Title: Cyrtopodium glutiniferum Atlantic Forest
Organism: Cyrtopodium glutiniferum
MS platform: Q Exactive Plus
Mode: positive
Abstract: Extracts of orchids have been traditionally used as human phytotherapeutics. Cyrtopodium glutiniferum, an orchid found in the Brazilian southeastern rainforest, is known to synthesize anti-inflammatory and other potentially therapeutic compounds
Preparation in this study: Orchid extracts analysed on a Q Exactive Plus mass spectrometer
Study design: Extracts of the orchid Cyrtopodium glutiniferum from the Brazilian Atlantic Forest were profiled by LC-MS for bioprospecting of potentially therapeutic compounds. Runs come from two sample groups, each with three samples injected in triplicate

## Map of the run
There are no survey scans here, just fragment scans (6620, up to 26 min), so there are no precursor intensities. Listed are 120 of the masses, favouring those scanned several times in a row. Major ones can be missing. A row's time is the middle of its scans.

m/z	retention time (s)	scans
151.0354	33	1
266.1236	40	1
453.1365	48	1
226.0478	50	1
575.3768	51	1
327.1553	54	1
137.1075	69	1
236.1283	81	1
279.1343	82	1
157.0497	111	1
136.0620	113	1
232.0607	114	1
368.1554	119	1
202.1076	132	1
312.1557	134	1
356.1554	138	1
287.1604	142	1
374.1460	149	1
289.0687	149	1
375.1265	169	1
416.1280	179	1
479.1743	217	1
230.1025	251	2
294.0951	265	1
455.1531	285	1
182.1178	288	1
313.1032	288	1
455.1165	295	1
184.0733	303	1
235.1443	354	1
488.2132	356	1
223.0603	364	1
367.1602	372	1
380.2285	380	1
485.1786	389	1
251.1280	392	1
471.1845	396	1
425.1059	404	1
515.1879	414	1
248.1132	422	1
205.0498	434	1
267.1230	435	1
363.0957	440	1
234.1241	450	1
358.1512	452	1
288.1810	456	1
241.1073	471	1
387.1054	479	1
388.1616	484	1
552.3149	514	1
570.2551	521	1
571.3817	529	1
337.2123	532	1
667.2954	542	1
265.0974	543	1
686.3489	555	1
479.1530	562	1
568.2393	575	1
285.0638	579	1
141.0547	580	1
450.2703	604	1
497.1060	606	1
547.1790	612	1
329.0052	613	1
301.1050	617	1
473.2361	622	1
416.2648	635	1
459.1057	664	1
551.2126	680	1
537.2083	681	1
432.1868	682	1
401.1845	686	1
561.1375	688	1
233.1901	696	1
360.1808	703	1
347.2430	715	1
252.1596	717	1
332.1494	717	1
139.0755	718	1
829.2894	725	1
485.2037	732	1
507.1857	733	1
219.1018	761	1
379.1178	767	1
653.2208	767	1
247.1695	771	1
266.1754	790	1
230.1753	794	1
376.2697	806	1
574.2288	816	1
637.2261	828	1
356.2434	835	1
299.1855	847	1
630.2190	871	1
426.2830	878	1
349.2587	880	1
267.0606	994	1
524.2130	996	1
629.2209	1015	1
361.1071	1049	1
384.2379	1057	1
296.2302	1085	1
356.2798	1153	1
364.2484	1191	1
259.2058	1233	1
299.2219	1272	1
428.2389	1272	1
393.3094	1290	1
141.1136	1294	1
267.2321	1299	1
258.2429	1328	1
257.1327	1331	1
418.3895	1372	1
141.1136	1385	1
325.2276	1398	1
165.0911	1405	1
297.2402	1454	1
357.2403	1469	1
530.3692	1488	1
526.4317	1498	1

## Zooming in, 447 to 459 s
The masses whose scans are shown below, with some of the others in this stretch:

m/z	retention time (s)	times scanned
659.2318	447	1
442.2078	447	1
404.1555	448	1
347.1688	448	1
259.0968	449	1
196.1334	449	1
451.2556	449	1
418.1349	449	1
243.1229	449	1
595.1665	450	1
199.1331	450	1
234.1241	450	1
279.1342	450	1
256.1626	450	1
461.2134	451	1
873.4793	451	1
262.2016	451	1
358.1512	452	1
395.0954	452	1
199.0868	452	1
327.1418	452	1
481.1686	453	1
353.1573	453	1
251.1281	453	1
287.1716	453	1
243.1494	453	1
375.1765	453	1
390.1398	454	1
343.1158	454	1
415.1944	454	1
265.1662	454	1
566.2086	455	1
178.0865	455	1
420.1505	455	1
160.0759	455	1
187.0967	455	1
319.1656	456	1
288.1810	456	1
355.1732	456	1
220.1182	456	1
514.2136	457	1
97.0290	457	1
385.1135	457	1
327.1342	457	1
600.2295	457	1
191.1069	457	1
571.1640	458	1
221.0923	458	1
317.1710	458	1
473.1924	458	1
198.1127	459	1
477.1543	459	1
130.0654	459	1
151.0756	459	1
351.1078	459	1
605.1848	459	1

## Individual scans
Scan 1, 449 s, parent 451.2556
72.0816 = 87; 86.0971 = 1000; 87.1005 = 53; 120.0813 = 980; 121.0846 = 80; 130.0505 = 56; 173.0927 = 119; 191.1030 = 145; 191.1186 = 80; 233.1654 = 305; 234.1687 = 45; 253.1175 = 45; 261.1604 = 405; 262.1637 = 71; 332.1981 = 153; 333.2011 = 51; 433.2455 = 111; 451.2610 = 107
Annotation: Ion C22H35N4O6+, likely [M+H]+ of C22H34N4O6; structure open.
Possible structures for C22H34N4O6 [M+H]+ (probability):
- CCC(C)C(N)C(=O)NC(Cc1ccccc1)C(=O)NC(C)C(=O)NC(C(=O)O)C(C)O (in silico): 0.14
- something else: 0.86
Peaks:
- 72.0816 = C4H10N+
- 86.0971 = C5H12N+
- 120.0813 = C8H10N+
- 130.0505 = C5H8NO3+
- 173.0927 = C7H13N2O3+
- 191.1030 = C7H15N2O4+
- 191.1186 = C11H15N2O+
- 233.1654 = C14H21N2O+
- 261.1604 = C15H21N2O2+
- 332.1981 = C18H26N3O3+
- 433.2455 = C22H33N4O5+ (H2O lost)
- 451.2610 = C22H35N4O6+ precursor

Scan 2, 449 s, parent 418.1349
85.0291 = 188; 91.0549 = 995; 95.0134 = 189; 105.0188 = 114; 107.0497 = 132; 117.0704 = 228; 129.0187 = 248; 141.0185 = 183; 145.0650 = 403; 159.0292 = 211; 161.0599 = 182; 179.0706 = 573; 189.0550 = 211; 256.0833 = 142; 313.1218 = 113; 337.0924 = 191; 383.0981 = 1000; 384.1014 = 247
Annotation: The ion is C17H24NO11+. Likely class: Organooxygen compounds.
Peaks:
- 85.0291 = C4H5O2+
- 91.0549 = C7H7+
- 95.0134 = C5H3O2+
- 105.0188 = C3H5O4+
- 107.0497 = C7H7O+
- 117.0704 = C9H9+
- 129.0187 = C5H5O4+
- 141.0185 = C6H5O4+
- 145.0650 = C10H9O+
- 159.0292 = C6H7O5+
- 161.0599 = C10H9O2+
- 179.0706 = C10H11O3+
- 189.0550 = C11H9O3+
- 256.0833 = C11H14NO6+
- 337.0924 = C16H17O8+
- 383.0981 = C17H19O10+ (H2O + NH3 lost)

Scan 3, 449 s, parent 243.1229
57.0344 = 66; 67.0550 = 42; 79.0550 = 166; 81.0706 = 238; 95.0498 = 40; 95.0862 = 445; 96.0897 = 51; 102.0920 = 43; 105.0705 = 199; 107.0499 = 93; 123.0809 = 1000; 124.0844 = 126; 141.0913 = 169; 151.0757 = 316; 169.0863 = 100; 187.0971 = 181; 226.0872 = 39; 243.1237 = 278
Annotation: The ion is C12H19O5+.
Peaks:
- 57.0344 = C3H5O+
- 67.0550 = C5H7+
- 79.0550 = C6H7+
- 81.0706 = C6H9+
- 95.0498 = C6H7O+
- 95.0862 = C7H11+
- 105.0705 = C8H9+
- 107.0499 = C7H7O+
- 123.0809 = C8H11O+
- 141.0913 = C8H13O2+
- 151.0757 = C9H11O2+ (C3H8O3 lost)
- 169.0863 = C9H13O3+ (C3H6O2 lost)
- 187.0971 = C9H15O4+ (C3H4O lost)
- 243.1237 = C12H19O5+ precursor

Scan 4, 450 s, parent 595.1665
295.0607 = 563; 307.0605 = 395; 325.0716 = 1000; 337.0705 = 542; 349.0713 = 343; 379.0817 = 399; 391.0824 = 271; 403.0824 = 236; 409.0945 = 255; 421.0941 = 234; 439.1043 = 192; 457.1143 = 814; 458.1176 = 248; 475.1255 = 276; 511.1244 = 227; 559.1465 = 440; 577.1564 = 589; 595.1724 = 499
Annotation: [M+H]+, C27H30O15, c1(O)c(C2OC(CO)C(O)C(O)C2O)c(O)c2c(=O)cc(-c3ccc(O)cc3)oc2c1C1OC(CO)C(O)C(O)C1O, Vicenin 2 [level 2] Ambiguous: 5,7-dihydroxy-3-(4-hydroxyphenyl)-6,8-bis[3,4,5-trihydroxy-6-(hydroxymethyl)oxan-2-yl]chromen-4-one (O=c1c(-c2ccc(O)cc2)coc2c(C3OC(CO)C(O)C(O)C3O)c(O)c(C3OC(CO)C(O)C(O)C3O)c(O)c12) fits too. Compound class: Phenylpropanoids and polyketides > Flavonoids.
Peaks:
- 295.0607 = C17H11O5+
- 307.0605 = C18H11O5+
- 325.0716 = C18H13O6+
- 457.1143 = C23H21O10+
- 475.1255 = C23H23O11+
- 511.1244 = C26H23O11+
- 559.1465 = C27H27O13+ (2 H2O lost)
- 577.1564 = C27H29O14+ (H2O lost)
- 595.1724 = C27H31O15+ precursor

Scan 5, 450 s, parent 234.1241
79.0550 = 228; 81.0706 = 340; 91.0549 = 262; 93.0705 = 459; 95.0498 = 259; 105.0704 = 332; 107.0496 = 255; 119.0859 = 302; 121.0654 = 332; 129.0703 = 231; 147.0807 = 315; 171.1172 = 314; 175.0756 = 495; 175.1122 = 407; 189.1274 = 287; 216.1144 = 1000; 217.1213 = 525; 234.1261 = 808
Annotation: Best ion formula, uncertain: C12H16N3O2+.
Peaks:
- 79.0550 = C6H7+
- 81.0706 = C6H9+
- 91.0549 = C7H7+
- 93.0705 = C7H9+
- 95.0498 = C6H7O+
- 105.0704 = C8H9+
- 107.0496 = C7H7O+
- 119.0859 = C9H11+
- 121.0654 = C8H9O+
- 129.0703 = C10H9+
- 147.0807 = C10H11O+ (C2H5N3O lost)
- 175.0756 = C11H11O2+ (CH5N3 lost)
- 189.1274 = C11H15N3+•
- 216.1144 = C12H14N3O+ (H2O lost)
- 217.1213 = C12H15N3O+•
- 234.1261 = C12H16N3O2+ precursor

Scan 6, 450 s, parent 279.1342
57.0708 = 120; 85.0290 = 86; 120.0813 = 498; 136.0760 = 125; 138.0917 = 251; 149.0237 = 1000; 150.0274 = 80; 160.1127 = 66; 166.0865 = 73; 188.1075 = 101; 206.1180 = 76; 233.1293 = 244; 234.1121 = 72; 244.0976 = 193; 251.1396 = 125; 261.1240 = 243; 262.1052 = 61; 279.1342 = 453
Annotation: Ion C14H19N2O4+, likely [M+H]+ of C14H18N2O4; structure open.
Peaks:
- 57.0708 = C4H9+
- 85.0290 = C4H5O2+
- 120.0813 = C8H10N+
- 136.0760 = C8H10NO+
- 138.0917 = C8H12NO+
- 149.0237 = C8H5O3+
- 160.1127 = C11H14N+
- 166.0865 = C9H12NO2+
- 188.1075 = C12H14NO+ (C2H5NO3 lost)
- 206.1180 = C12H16NO2+ (C2H3NO2 lost)
- 233.1293 = C13H17N2O2+ (CH2O2 lost)
- 244.0976 = C14H14NO3+ (H2O + NH3 lost)
- 251.1396 = C13H19N2O3+ (CO lost)
- 261.1240 = C14H17N2O3+ (H2O lost)
- 279.1342 = C14H19N2O4+ precursor

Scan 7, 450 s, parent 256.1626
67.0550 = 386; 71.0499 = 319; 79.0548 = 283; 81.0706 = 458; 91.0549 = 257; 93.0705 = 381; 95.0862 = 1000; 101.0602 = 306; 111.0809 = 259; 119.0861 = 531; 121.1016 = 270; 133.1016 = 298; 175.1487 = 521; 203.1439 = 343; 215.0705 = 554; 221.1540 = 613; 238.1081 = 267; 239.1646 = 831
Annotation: Fragments with one fitting formula: 101.0602 C5H9O2+. Formula: undetermined. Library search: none.

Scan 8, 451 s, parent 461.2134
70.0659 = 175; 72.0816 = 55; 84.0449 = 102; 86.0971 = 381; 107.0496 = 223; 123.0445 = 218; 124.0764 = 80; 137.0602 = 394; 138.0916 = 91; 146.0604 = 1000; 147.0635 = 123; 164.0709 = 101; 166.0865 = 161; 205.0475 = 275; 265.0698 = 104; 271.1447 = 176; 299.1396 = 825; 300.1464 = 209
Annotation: Fragments with one fitting formula: 146.0604 C9H8NO+, 138.0916 C8H12NO+, 137.0602 C8H9O2+, 124.0764 C7H10NO+, 123.0445 C7H7O2+, 107.0496 C7H7O+, 86.0971 C5H12N+, 84.0449 C4H6NO+. Formula: undetermined. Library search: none.

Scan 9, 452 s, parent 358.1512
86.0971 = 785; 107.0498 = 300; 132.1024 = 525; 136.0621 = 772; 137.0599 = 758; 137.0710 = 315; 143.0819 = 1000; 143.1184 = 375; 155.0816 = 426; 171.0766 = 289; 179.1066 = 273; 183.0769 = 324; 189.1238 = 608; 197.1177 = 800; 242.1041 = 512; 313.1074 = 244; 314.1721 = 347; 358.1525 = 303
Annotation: Ion C17H20N5O4+, likely [M+H]+ of C17H19N5O4; structure open. A better scan would help confirm this.
Possible structures for C17H19N5O4 [M+H]+ (probability):
- OCC1OC(n2cnc3c(NCc4ccc(O)cc4)ncnc32)CC1O: 0.15
- something else: 0.85
Peaks:
- 86.0971 = C5H12N+
- 107.0498 = C7H7O+
- 132.1024 = C6H14NO2+
- 136.0621 = C5H6N5+
- 137.0599 = C8H9O2+
- 137.0710 = C7H9N2O+
- 143.0819 = C6H11N2O2+
- 143.1184 = C7H15N2O+
- 155.0816 = C7H11N2O2+
- 171.0766 = C7H11N2O3+
- 179.1066 = C11H15O2+
- 183.0769 = C8H11N2O3+
- 197.1177 = C11H17O3+
- 242.1041 = C12H12N5O+
- 313.1074 = C16H15N3O4+•
- 358.1525 = C17H20N5O4+ precursor

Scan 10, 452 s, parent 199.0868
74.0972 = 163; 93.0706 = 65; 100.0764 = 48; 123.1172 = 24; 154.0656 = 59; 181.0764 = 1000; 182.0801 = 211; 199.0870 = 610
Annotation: Ion C12H11N2O+, likely [M+H]+ of C12H10N2O; structure open.
Possible structures for C12H10N2O [M+H]+ (probability):
- OCc1nccc2c1[nH]c1ccccc12: 0.18
- 9H-pyrido[3,4-b]indol-3-ylmethanol, OCc1cc2c(cn1)[nH]c1ccccc12: 0.09
- something else: 0.73
Peaks:
- 154.0656 = C11H8N+ (CH3NO lost)
- 181.0764 = C12H9N2+ (H2O lost)
- 199.0870 = C12H11N2O+ precursor

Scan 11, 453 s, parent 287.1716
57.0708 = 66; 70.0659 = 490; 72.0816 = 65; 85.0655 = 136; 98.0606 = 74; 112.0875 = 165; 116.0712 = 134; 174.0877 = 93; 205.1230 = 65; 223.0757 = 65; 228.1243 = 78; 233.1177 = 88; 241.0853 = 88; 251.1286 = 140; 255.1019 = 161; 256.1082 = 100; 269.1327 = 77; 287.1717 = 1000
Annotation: Ion C12H23N4O4+, likely [M+H]+ of C12H22N4O4; structure open. Likely class: Carboxylic acids and derivatives.
Peaks:
- 57.0708 = C4H9+
- 70.0659 = C4H8N+
- 72.0816 = C4H10N+
- 85.0655 = C5H9O+
- 98.0606 = C5H8NO+
- 112.0875 = C5H10N3+
- 116.0712 = C5H10NO2+
- 174.0877 = C6H12N3O3+
- 228.1243 = C11H18NO4+ (CH5N3 lost)
- 233.1177 = C12H15N3O2+•
- 287.1717 = C12H23N4O4+ precursor

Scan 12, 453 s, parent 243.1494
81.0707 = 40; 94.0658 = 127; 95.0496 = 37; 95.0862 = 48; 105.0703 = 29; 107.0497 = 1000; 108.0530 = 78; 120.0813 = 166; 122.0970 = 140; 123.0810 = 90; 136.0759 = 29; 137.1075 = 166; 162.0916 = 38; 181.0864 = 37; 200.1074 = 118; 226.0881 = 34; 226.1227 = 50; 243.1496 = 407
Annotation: The ion is C15H19N2O+.
Peaks:
- 81.0707 = C6H9+
- 94.0658 = C6H8N+
- 95.0862 = C7H11+
- 107.0497 = C7H7O+
- 120.0813 = C8H10N+
- 122.0970 = C8H12N+
- 123.0810 = C8H11O+
- 137.1075 = C8H13N2+
- 200.1074 = C13H14NO+ (C2H5N lost)
- 226.1227 = C15H16NO+ (NH3 lost)
- 243.1496 = C15H19N2O+ precursor

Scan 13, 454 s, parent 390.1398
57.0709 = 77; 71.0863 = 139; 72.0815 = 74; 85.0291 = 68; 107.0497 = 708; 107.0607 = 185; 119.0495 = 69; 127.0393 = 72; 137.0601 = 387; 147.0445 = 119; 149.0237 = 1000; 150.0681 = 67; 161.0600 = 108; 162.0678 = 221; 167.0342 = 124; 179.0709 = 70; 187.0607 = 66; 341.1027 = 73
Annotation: Ranked ion formulas (unconfirmed): C16H24NO10+ 0.85. Assuming C16H24NO10+: fragment formulas: 187.0607 C8H11O5+, 179.0709 C10H11O3+, 167.0342 C8H7O4+, 161.0600 C10H9O2+, 149.0237 C8H5O3+, 147.0445 C9H7O2+, 137.0601 C8H9O2+, 127.0393 C6H7O3+, 119.0495 C8H7O+, 107.0497 C7H7O+, 85.0291 C4H5O2+, 71.0863 C5H11+, 57.0709 C4H9+. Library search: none.

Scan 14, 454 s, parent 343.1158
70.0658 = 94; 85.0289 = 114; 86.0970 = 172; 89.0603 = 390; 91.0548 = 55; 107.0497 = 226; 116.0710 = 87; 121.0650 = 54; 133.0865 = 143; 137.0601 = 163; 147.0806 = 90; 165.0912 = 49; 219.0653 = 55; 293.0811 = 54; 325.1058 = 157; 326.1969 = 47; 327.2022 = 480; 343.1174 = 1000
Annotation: Neutral losses: H2O to 325.1058. Fragments with one fitting formula: 147.0806 C10H11O+, 133.0865 C6H13O3+, 121.0650 C8H9O+, 116.0710 C5H10NO2+, 107.0497 C7H7O+, 91.0548 C7H7+, 89.0603 C4H9O2+, 86.0970 C5H12N+, 85.0289 C4H5O2+, 70.0658 C4H8N+. Formula: undetermined. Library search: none.

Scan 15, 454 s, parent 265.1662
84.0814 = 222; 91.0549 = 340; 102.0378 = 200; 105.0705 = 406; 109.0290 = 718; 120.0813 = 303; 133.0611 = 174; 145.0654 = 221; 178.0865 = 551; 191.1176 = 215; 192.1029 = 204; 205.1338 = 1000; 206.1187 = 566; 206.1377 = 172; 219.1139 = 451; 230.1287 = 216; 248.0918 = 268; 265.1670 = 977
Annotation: Neutral losses: H2O + NH3 to 230.1287. Ranked ion formulas (unconfirmed): C13H21N4O2+ 0.84. If right, neutral C13H20N4O2, [M+H]+. Assuming C13H21N4O2+: peaks explained: 219.1139 C12H15N2O2+, 206.1187 C12H16NO2+, 205.1338 C12H17N2O+, 192.1029 C11H14NO2+, 178.0865 C10H12NO2+, 145.0654 C10H9O+, 120.0813 C8H10N+, 109.0290 C6H5O2+, 105.0705 C8H9+, 91.0549 C7H7+, 84.0814 C5H10N+. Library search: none.

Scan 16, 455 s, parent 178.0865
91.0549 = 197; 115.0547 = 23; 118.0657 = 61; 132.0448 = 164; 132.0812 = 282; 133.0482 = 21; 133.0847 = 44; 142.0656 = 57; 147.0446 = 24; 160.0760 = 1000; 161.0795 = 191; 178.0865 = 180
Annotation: Level 3: related to the [M+H]+ ion of N-Methylanthranilic Acid, CNc1ccccc1C(=O)O, with +C2H2 (+26.0157 Da). Likely C10H11NO2, observed as [M+H]+. Probably C2H2 more (two carbons and a double bond); the site is not known. The link is tentative.
Peaks:
- 91.0549 = C7H7+ (C3H5NO2 lost)
- 115.0547 = C9H7+ (CH5NO2 lost)
- 132.0448 = C8H6NO+ (C2H6O lost)
- 132.0812 = C9H10N+ (CH2O2 lost)
- 142.0656 = C10H8N+ (2 H2O lost)
- 160.0760 = C10H10NO+ (H2O lost)
- 178.0865 = C10H12NO2+ precursor

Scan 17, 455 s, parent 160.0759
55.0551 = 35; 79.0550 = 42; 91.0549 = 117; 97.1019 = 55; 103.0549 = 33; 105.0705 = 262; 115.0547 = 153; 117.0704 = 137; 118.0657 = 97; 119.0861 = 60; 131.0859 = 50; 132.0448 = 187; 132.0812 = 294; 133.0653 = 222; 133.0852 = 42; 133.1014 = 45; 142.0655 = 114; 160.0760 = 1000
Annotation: Appears at about the same time as scan 16, and the two masses fit one molecule, C10H11NO2, as [M+H]+ there and [M+H-H2O]+ here. That would make the ion C10H10NO+.
Peaks:
- 55.0551 = C4H7+
- 79.0550 = C6H7+ (C4H3NO lost)
- 91.0549 = C7H7+ (C3H3NO lost)
- 103.0549 = C8H7+ (C2H3NO lost)
- 105.0705 = C8H9+ (C2HNO lost)
- 115.0547 = C9H7+ (CH3NO lost)
- 117.0704 = C9H9+ (HNCO lost)
- 118.0657 = C8H8N+ (C2H2O lost)
- 132.0448 = C8H6NO+ (C2H4 lost)
- 132.0812 = C9H10N+ (CO lost)
- 133.0653 = C9H9O+ (HCN lost)
- 142.0655 = C10H8N+ (H2O lost)
- 160.0760 = C10H10NO+ precursor

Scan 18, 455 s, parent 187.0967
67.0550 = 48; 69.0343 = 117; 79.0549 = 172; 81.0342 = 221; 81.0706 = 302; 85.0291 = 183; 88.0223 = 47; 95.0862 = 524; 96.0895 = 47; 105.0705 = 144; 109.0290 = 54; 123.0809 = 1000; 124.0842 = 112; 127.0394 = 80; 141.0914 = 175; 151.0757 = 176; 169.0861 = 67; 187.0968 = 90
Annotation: Ion C9H15O4+, likely [M+H]+ of C9H14O4; structure open.
Peaks:
- 67.0550 = C5H7+
- 69.0343 = C4H5O+
- 79.0549 = C6H7+
- 81.0342 = C5H5O+
- 81.0706 = C6H9+
- 85.0291 = C4H5O2+
- 95.0862 = C7H11+ (C2H4O4 lost)
- 105.0705 = C8H9+
- 109.0290 = C6H5O2+
- 123.0809 = C8H11O+ (CH2O2 + H2O lost)
- 127.0394 = C6H7O3+ (C3H8O lost)
- 141.0914 = C8H13O2+ (CH2O2 lost)
- 151.0757 = C9H11O2+ (2 H2O lost)
- 169.0861 = C9H13O3+ (H2O lost)
- 187.0968 = C9H15O4+ precursor

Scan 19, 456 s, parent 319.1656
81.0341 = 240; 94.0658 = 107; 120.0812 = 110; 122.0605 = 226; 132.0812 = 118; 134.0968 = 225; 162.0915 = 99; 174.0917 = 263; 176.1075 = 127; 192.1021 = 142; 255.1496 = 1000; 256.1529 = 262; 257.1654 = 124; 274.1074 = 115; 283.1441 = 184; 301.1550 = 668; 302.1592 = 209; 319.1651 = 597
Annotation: Ion C17H23N2O4+, likely [M+H]+ of C17H22N2O4; structure open.
Possible structures for C17H22N2O4 [M+H]+ (probability):
- O=Cc1ccc(CO)n1CCCCCn1c(C=O)ccc1CO (in silico): 0.11
- CCc1c(Cc2[nH]c(C(=O)O)c(C)c2CC)[nH]c(C(=O)O)c1C: 0.03
- something else: 0.86
Peaks:
- 81.0341 = C5H5O+
- 94.0658 = C6H8N+
- 120.0812 = C8H10N+
- 122.0605 = C7H8NO+
- 132.0812 = C9H10N+
- 134.0968 = C9H12N+
- 162.0915 = C10H12NO+
- 174.0917 = C11H12NO+
- 176.1075 = C11H14NO+
- 192.1021 = C11H14NO2+
- 255.1496 = C16H19N2O+ (CH2O2 + H2O lost)
- 257.1654 = C16H21N2O+ (CH2O3 lost)
- 301.1550 = C17H21N2O3+ (H2O lost)
- 319.1651 = C17H23N2O4+ precursor

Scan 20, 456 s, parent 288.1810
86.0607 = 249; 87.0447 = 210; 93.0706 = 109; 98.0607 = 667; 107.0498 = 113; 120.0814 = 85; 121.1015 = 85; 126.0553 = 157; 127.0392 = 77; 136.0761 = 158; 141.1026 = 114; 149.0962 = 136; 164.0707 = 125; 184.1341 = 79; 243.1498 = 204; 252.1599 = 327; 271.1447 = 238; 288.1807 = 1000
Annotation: Neutral losses: 2 H2O to 252.1599. Ranked ion formulas (unconfirmed): C14H26NO5+ 0.50. If right, neutral C14H25NO5, [M+H]+. Assuming C14H26NO5+: peaks explained: 252.1599 C14H22NO3+, 184.1341 C10H18NO2+, 149.0962 C10H13O+, 136.0761 C8H10NO+, 127.0392 C6H7O3+, 126.0553 C6H8NO2+, 121.1015 C9H13+, 120.0814 C8H10N+, 107.0498 C7H7O+, 98.0607 C5H8NO+, 93.0706 C7H9+, 87.0447 C4H7O2+, 86.0607 C4H8NO+. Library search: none.

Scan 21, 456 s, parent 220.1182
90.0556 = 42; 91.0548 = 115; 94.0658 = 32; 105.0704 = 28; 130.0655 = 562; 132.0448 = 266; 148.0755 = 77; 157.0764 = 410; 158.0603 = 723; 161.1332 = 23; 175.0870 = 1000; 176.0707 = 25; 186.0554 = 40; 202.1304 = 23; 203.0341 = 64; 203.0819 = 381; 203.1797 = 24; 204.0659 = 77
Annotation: The ion is C9H18NO5+. A better scan would help confirm this. Some main peaks are unassigned, so the spectrum may be mixed.

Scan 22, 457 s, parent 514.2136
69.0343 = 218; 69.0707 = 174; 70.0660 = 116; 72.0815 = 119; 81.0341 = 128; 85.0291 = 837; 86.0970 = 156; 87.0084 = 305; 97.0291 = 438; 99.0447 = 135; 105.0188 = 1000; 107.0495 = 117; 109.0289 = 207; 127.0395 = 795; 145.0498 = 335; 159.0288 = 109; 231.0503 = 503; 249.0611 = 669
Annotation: Ion C20H36NO14+, likely [M+NH4]+ of C20H32O14; structure open.
Peaks:
- 69.0343 = C4H5O+
- 69.0707 = C5H9+
- 81.0341 = C5H5O+
- 85.0291 = C4H5O2+
- 87.0084 = C3H3O3+
- 97.0291 = C5H5O2+
- 99.0447 = C5H7O2+
- 105.0188 = C3H5O4+
- 107.0495 = C7H7O+
- 109.0289 = C6H5O2+
- 127.0395 = C6H7O3+
- 145.0498 = C6H9O4+
- 159.0288 = C6H7O5+
- 231.0503 = C9H11O7+
- 249.0611 = C9H13O8+

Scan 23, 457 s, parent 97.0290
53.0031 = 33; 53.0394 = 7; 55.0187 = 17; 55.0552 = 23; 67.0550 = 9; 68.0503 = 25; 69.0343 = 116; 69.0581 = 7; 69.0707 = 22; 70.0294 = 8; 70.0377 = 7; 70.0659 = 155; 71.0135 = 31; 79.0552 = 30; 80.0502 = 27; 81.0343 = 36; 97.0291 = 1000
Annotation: Neutral losses: CO to 69.0343, C2H2O to 55.0187. Fragments with one fitting formula: 81.0343 C5H5O+. Formula: undetermined. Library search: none.

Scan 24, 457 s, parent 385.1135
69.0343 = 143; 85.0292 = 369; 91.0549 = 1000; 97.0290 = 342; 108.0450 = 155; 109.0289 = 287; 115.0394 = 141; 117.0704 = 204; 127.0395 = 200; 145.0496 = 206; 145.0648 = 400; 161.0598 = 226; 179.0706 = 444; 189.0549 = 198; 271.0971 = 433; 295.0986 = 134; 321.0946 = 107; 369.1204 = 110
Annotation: Best ion formula, uncertain: C17H21O10+.
Peaks:
- 69.0343 = C4H5O+
- 85.0292 = C4H5O2+
- 91.0549 = C7H7+
- 97.0290 = C5H5O2+
- 109.0289 = C6H5O2+
- 115.0394 = C5H7O3+
- 117.0704 = C9H9+
- 127.0395 = C6H7O3+
- 145.0496 = C6H9O4+
- 145.0648 = C10H9O+
- 161.0598 = C10H9O2+
- 179.0706 = C10H11O3+
- 189.0549 = C11H9O3+
- 271.0971 = C16H15O4+

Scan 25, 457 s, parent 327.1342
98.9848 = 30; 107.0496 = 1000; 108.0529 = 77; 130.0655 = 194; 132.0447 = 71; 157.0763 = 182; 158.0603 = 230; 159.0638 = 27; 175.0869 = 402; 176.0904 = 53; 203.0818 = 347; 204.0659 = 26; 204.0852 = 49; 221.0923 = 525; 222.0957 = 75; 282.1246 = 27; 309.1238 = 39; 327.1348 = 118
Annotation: Ion C18H19N2O4+, likely [M+H]+ of C18H18N2O4; structure open.
Peaks:
- 107.0496 = C7H7O+
- 130.0655 = C9H8N+
- 132.0447 = C8H6NO+
- 157.0763 = C10H9N2+
- 158.0603 = C10H8NO+
- 175.0869 = C10H11N2O+
- 203.0818 = C11H11N2O2+
- 221.0923 = C11H13N2O3+
- 327.1348 = C18H19N2O4+ precursor

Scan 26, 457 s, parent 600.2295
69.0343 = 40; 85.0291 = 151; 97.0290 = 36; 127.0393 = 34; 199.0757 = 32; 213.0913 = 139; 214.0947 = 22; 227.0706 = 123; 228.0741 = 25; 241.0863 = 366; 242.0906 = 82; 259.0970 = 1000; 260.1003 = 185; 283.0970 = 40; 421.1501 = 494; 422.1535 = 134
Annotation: Ion C27H38NO14+, likely [M+NH4]+ of C27H34O14; structure open.
Peaks:
- 69.0343 = C4H5O+
- 85.0291 = C4H5O2+
- 213.0913 = C14H13O2+
- 227.0706 = C14H11O3+
- 241.0863 = C15H13O3+
- 259.0970 = C15H15O4+
- 421.1501 = C21H25O9+

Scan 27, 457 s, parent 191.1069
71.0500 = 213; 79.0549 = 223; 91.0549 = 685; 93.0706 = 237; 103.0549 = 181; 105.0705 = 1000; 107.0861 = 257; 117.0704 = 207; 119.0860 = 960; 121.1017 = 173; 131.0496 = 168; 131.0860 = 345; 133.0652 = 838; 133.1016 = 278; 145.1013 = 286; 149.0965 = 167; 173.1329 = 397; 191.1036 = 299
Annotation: Ion C12H15O2+, likely [M+H]+ of C12H14O2; structure open.
Possible structures for C12H14O2 [M+H]+ (probability):
- Ligustilide, CCCC=C1OC(=O)C2=C1CCC=C2: 0.39
- something else: 0.61
Peaks:
- 71.0500 = C4H7O+
- 79.0549 = C6H7+
- 91.0549 = C7H7+
- 93.0706 = C7H9+ (C5H6O2 lost)
- 103.0549 = C8H7+ (C4H8O2 lost)
- 105.0705 = C8H9+ (C4H6O2 lost)
- 107.0861 = C8H11+ (C4H4O2 lost)
- 117.0704 = C9H9+ (C3H6O2 lost)
- 119.0860 = C9H11+ (C3H4O2 lost)
- 121.1017 = C9H13+ (C3H2O2 lost)
- 131.0496 = C9H7O+ (C3H8O lost)
- 131.0860 = C10H11+ (C2H4O2 lost)
- 133.0652 = C9H9O+ (C3H6O lost)
- 133.1016 = C10H13+ (C2H2O2 lost)
- 145.1013 = C11H13+ (CH2O2 lost)
- 149.0965 = C10H13O+ (C2H2O lost)

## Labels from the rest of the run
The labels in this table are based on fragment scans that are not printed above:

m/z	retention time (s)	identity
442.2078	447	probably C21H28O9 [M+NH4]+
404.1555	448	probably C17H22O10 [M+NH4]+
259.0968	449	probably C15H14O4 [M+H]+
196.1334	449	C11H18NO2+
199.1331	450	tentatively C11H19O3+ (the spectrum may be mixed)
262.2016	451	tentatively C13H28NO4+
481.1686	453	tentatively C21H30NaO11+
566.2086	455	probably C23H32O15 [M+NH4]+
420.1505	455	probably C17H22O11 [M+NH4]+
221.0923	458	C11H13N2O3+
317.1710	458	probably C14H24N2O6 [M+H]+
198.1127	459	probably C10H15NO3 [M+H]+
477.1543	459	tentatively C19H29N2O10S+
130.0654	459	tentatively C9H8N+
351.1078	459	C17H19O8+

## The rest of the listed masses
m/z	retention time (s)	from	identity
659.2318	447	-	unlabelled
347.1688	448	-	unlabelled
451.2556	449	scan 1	probably C22H34N4O6 [M+H]+
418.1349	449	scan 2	C17H24NO11+
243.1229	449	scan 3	C12H19O5+
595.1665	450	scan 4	putatively Vicenin 2 or an isomer, C27H30O15 [M+H]+
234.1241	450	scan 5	tentatively C12H16N3O2+
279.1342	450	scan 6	probably C14H18N2O4 [M+H]+
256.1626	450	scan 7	unlabelled
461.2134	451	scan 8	unlabelled
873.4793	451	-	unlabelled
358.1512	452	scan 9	probably C17H19N5O4 [M+H]+
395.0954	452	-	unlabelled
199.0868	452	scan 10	probably C12H10N2O [M+H]+
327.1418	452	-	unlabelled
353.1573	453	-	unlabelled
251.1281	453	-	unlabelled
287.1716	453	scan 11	probably C12H22N4O4 [M+H]+
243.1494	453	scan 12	C15H19N2O+
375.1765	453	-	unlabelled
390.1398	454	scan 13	unlabelled
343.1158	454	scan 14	unlabelled
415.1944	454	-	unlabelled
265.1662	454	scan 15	unlabelled
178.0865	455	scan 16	probably C10H11NO2 [M+H]+
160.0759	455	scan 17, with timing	probably [M+H-H2O]+ of the molecule that gives 178.0865 (C10H11NO2)
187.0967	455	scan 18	probably C9H14O4 [M+H]+
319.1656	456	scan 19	probably C17H22N2O4 [M+H]+
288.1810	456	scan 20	unlabelled
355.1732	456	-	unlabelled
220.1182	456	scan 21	probably C9H18NO5+ (the spectrum may be mixed)
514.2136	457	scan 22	probably C20H32O14 [M+NH4]+
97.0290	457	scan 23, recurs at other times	unlabelled (perhaps background, or a peak's tail)
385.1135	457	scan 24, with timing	probably [M+H-H2O]+ of the molecule that gives 420.1505 (C17H22O11)
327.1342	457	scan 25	probably C18H18N2O4 [M+H]+
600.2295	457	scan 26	probably C27H34O14 [M+NH4]+
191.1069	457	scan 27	probably C12H14O2 [M+H]+
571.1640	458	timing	probably [M+Na]+ of the molecule that gives 566.2086 (C23H32O15)
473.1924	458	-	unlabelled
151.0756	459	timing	probably [M+H-2H2O]+ of the molecule that gives 187.0967 (C9H14O4)
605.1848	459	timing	probably [M+Na]+ of the molecule that gives 600.2295 (C27H34O14)

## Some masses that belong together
- At 455 s, 2 masses probably come from one molecule, C23H32O15: 566.2086 [M+NH4]+ and 571.1640 [M+Na]+.
- At 455 s, 2 masses probably come from one molecule, C10H11NO2: 178.0865 [M+H]+ and 160.0759 [M+H-H2O]+.
- At 455 s, 2 masses probably come from one molecule, C17H22O11: 420.1505 [M+NH4]+ and 385.1135 [M+H-H2O]+.
- At 455 s, 2 masses probably come from one molecule, C9H14O4: 187.0967 [M+H]+ and 151.0756 [M+H-2H2O]+.
- At 457 s, 2 masses probably come from one molecule, C27H34O14: 600.2295 [M+NH4]+ and 605.1848 [M+Na]+.